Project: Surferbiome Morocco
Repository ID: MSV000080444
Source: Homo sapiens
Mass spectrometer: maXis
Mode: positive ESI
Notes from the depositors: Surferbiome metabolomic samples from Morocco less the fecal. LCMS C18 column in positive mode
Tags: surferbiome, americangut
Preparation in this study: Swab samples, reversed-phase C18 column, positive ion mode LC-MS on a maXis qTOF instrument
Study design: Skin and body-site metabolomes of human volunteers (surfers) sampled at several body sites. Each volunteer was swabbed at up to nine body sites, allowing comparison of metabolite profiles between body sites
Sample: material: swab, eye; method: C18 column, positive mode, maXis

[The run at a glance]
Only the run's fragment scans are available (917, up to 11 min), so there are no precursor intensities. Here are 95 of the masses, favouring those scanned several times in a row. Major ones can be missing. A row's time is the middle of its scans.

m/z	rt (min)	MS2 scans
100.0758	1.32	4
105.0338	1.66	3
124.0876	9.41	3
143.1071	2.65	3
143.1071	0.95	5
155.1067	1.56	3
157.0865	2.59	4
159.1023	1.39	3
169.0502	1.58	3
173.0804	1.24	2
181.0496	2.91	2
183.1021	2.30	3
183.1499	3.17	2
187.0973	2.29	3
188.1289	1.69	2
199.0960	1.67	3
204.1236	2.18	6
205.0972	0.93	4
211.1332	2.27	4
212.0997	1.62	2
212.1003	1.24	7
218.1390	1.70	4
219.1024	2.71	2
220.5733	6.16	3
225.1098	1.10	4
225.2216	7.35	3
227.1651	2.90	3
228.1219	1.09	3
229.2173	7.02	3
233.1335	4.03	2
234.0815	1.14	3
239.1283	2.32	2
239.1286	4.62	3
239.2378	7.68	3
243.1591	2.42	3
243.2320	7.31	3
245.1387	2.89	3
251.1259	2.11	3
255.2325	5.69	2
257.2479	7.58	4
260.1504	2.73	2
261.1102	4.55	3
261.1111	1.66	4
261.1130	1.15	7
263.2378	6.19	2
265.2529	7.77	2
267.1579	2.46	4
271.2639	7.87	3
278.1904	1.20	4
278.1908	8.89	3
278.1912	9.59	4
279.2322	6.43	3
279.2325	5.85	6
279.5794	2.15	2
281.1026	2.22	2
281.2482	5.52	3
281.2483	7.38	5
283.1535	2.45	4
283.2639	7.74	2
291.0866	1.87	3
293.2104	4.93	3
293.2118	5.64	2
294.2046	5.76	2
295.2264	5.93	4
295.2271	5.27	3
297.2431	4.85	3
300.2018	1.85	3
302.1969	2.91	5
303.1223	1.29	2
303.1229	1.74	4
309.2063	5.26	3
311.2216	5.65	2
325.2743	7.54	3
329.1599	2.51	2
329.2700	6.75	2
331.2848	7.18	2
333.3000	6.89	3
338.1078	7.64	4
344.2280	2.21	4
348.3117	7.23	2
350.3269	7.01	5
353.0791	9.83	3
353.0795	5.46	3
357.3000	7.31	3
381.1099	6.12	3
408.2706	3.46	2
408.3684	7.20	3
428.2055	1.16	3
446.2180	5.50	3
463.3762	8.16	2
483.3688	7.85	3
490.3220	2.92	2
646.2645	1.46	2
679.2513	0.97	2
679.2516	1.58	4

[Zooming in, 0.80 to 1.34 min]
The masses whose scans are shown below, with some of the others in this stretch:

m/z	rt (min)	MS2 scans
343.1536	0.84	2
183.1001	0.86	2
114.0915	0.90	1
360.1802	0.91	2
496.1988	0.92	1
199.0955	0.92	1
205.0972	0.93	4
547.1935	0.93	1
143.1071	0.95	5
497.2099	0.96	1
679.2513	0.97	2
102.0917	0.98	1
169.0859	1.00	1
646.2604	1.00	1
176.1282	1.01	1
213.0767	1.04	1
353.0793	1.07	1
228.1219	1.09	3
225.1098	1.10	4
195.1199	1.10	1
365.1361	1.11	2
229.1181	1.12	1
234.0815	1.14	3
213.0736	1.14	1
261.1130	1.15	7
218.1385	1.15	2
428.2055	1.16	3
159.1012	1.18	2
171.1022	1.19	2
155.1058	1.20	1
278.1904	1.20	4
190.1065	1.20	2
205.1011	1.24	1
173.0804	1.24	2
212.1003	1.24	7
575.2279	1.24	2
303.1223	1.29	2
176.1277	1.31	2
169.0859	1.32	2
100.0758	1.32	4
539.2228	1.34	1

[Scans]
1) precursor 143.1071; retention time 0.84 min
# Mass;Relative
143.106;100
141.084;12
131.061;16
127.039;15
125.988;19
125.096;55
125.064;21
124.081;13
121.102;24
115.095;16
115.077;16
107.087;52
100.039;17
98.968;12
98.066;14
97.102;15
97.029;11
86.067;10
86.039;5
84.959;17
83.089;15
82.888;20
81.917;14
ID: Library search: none. No confident formula. Neutral losses: H2O to 125.096, C2H4 to 115.077, 2 H2O to 107.087, CH2O2 to 97.102. Low-mass fragments fit 97.102 C7H13+.

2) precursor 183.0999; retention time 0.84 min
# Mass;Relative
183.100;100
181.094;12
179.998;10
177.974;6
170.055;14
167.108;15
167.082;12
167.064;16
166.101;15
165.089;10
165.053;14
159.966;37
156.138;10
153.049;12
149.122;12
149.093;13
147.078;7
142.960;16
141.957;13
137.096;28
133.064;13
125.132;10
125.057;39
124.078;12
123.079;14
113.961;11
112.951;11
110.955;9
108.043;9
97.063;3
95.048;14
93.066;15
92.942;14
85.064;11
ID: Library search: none. No confident formula. Neutral losses: H2O to 165.089, 2 H2O to 147.078, C2H4O2 to 123.079.

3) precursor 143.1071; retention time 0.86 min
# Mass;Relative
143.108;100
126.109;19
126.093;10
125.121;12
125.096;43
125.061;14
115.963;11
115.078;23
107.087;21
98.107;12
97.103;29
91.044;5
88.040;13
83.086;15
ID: Ion C8H15O2+, likely [M+H]+ of C8H14O2; structure open.
Annotated peaks: 143.108: C8H15O2+ precursor; 125.096: C8H13O+; 115.078: C6H11O2+; 107.087: C8H11+; 97.103: C7H13+; 83.086: C6H11+
Candidates for C8H14O2 [M+H]+, with the chance of each: gamma-Octanolactone, CCCCC1CCC(=O)O1: 0.14; CCCC1CCCC(=O)O1: 0.08; 4,7-dimethyloxepan-2-one, CC1CCC(C)OC(=O)C1: 0.05; other: 0.73

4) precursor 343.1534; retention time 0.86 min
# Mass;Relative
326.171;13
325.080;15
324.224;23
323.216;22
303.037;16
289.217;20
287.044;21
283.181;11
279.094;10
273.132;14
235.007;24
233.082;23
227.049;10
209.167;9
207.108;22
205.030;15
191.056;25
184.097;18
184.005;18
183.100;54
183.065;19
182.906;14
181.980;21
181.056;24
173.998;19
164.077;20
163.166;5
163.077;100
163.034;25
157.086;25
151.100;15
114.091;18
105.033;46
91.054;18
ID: Composition C20H23O5+; not identified further. A better scan would help confirm this. Some main peaks are unassigned, so the spectrum may be mixed.

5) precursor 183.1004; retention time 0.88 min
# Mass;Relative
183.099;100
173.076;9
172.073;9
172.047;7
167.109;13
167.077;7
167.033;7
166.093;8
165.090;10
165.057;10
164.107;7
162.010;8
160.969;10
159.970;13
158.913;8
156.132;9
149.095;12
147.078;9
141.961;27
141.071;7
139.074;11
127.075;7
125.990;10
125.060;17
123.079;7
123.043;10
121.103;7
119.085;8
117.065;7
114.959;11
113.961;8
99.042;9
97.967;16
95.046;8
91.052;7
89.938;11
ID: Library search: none. No confident formula. Neutral losses: H2O to 165.090, C2H4O2 to 123.079, CH2O2 + H2O to 119.085. Low-mass fragments fit 117.065 C4H9N2O2+.

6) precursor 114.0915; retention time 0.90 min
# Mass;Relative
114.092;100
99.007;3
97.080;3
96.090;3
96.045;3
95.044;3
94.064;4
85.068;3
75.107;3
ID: Best ion formula, uncertain: C6H12NO+.

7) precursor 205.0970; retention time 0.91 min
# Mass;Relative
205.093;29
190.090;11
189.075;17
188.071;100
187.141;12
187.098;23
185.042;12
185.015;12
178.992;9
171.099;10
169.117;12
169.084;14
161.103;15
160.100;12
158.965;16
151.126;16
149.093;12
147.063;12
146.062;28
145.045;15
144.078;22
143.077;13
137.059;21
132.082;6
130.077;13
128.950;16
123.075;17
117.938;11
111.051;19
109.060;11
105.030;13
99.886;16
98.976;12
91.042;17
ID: Best ion formula, uncertain: C11H13N2O2+. Some main peaks are unassigned, so the spectrum may be mixed.

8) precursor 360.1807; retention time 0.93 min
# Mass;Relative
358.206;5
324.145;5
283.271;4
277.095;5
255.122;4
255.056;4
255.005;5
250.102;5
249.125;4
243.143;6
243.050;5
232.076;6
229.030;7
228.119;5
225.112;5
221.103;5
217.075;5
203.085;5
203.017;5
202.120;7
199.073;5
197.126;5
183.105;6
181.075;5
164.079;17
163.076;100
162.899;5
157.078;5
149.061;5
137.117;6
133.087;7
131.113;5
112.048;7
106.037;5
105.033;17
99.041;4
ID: Composition C20H26NO5+; not identified further. A better scan would help confirm this.
Annotated peaks: 255.122: C13H19O5+; 225.112: C12H17O4+; 163.076: C10H11O2+; 149.061: C9H9O2+; 105.033: C7H5O+

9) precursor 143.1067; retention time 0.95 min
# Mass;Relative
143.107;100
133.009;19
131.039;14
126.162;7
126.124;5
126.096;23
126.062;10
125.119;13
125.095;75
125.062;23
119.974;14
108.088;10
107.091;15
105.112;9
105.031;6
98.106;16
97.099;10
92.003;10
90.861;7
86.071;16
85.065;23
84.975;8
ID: Composition C8H15O2+; not identified further. A better scan would help confirm this.

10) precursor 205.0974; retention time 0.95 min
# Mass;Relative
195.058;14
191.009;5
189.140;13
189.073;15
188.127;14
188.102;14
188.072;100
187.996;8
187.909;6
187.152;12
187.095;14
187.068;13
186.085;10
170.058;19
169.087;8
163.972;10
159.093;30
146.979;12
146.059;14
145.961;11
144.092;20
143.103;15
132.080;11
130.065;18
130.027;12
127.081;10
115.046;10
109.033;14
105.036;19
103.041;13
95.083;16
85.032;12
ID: Composition C11H13N2O2+; not identified further.

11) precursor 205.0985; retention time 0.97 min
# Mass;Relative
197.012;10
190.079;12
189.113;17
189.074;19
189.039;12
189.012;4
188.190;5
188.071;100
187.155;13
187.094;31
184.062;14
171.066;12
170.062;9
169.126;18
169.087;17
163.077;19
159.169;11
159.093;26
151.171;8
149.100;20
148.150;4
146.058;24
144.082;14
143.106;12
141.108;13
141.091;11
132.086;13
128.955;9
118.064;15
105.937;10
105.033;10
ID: Ion C11H13N2O2+, likely [M+H]+ of C11H12N2O2; structure open. Some main peaks are unassigned, so the spectrum may be mixed.

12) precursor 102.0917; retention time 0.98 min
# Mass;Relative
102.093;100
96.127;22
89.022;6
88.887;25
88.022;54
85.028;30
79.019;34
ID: Best ion formula, uncertain: C5H12NO+. A better scan would help confirm this. Some main peaks are unassigned, so the spectrum may be mixed.

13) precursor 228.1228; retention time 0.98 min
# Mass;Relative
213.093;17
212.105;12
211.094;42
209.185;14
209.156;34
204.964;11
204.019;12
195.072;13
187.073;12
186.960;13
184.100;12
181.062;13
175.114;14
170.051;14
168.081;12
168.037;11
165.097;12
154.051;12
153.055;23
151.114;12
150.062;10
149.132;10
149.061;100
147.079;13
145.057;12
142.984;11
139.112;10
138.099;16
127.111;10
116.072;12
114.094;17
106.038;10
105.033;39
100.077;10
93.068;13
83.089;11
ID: Best ion formula, uncertain: C11H18NO4+. A better scan would help confirm this.

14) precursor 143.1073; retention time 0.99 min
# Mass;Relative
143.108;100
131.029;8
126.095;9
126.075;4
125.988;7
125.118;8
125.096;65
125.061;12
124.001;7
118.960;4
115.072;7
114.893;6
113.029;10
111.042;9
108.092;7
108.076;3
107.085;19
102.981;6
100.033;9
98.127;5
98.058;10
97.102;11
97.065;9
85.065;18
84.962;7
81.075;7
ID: Composition C8H15O2+; not identified further.
Annotated peaks: 143.108: C8H15O2+ precursor; 125.096: C8H13O+; 107.085: C8H11+; 97.102: C7H13+; 97.065: C6H9O+; 85.065: C5H9O+
Candidates for C8H14O2 [M+H]+, with the chance of each: CCCC1CCCC(=O)O1: 0.23; 6,7-dimethyloxepan-2-one, CC1CCCC(=O)OC1C: 0.10; 4,7-dimethyloxepan-2-one, CC1CCC(C)OC(=O)C1: 0.06; 7-ethyloxepan-2-one, CCC1CCCCC(=O)O1: 0.04; gamma-Octanolactone, CCCCC1CCC(=O)O1: 0.03; other: 0.54

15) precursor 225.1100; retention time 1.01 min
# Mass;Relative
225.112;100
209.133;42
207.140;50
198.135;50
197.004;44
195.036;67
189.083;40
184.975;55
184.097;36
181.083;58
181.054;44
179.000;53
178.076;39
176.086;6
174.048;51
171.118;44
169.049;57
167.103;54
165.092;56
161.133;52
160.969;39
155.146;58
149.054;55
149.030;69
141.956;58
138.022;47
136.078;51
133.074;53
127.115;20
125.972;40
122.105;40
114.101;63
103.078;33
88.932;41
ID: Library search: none. No confident formula. Neutral losses: C4H8 to 169.049. Low-mass fragments fit 103.078 C5H11O2+.

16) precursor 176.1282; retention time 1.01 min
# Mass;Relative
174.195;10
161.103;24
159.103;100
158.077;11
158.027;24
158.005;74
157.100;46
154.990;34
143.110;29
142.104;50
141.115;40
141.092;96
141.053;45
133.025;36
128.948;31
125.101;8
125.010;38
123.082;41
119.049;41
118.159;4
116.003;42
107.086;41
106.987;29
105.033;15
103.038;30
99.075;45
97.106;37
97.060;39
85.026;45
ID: Best ion formula, uncertain: C8H18NO3+. Some main peaks are unassigned, so the spectrum may be mixed.

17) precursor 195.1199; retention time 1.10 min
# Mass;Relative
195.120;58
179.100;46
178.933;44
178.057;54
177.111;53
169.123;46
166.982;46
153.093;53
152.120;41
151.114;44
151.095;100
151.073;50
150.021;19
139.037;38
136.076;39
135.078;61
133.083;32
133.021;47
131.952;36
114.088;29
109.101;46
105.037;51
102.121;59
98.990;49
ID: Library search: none. No confident formula. Neutral losses: H2O to 177.111.

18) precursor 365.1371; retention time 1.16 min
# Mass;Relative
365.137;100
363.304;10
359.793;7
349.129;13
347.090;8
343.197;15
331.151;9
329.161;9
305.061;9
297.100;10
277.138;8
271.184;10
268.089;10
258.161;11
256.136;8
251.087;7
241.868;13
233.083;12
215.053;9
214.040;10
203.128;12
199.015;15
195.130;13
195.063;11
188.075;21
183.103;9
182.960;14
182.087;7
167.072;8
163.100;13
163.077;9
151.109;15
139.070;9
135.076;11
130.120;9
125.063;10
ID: Best ion formula, uncertain: C20H22NaO5+. This ion alone may not settle the call.

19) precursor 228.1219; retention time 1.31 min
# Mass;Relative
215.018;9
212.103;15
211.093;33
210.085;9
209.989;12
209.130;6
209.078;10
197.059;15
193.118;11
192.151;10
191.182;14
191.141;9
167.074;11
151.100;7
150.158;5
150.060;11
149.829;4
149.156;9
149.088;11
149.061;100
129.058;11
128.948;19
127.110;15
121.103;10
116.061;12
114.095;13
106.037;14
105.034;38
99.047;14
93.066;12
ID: Composition C11H18NO4+; not identified further. A better scan would help confirm this.

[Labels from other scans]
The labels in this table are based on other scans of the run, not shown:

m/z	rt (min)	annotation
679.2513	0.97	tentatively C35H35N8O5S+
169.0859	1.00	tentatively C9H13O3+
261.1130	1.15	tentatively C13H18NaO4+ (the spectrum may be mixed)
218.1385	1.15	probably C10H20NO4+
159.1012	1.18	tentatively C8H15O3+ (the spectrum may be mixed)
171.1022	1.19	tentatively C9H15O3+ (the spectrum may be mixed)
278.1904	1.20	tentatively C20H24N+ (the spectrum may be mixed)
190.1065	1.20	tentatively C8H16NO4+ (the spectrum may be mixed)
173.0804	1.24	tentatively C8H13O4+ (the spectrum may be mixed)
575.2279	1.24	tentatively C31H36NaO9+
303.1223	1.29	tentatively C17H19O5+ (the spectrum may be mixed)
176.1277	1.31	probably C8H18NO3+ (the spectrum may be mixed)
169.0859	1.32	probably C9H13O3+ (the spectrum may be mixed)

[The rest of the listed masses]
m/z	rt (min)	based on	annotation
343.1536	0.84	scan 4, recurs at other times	probably C20H23O5+ (the spectrum may be mixed) (perhaps background, or a peak's tail)
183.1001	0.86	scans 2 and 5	not assigned
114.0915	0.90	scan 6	tentatively C6H12NO+
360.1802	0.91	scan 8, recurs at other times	probably C20H26NO5+ (perhaps background, or a peak's tail)
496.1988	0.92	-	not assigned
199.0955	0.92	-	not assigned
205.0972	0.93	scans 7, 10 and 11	probably C11H12N2O2 [M+H]+ (the spectrum may be mixed)
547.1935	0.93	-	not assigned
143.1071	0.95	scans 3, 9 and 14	probably C8H14O2 [M+H]+
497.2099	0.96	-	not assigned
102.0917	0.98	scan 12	tentatively C5H12NO+ (the spectrum may be mixed)
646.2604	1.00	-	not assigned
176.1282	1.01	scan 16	tentatively C8H18NO3+ (the spectrum may be mixed)
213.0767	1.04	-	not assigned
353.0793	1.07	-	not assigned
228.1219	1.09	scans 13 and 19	tentatively C11H18NO4+
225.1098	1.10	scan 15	not assigned
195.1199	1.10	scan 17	not assigned
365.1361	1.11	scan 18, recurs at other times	tentatively C20H22NaO5+ (perhaps background, or a peak's tail)
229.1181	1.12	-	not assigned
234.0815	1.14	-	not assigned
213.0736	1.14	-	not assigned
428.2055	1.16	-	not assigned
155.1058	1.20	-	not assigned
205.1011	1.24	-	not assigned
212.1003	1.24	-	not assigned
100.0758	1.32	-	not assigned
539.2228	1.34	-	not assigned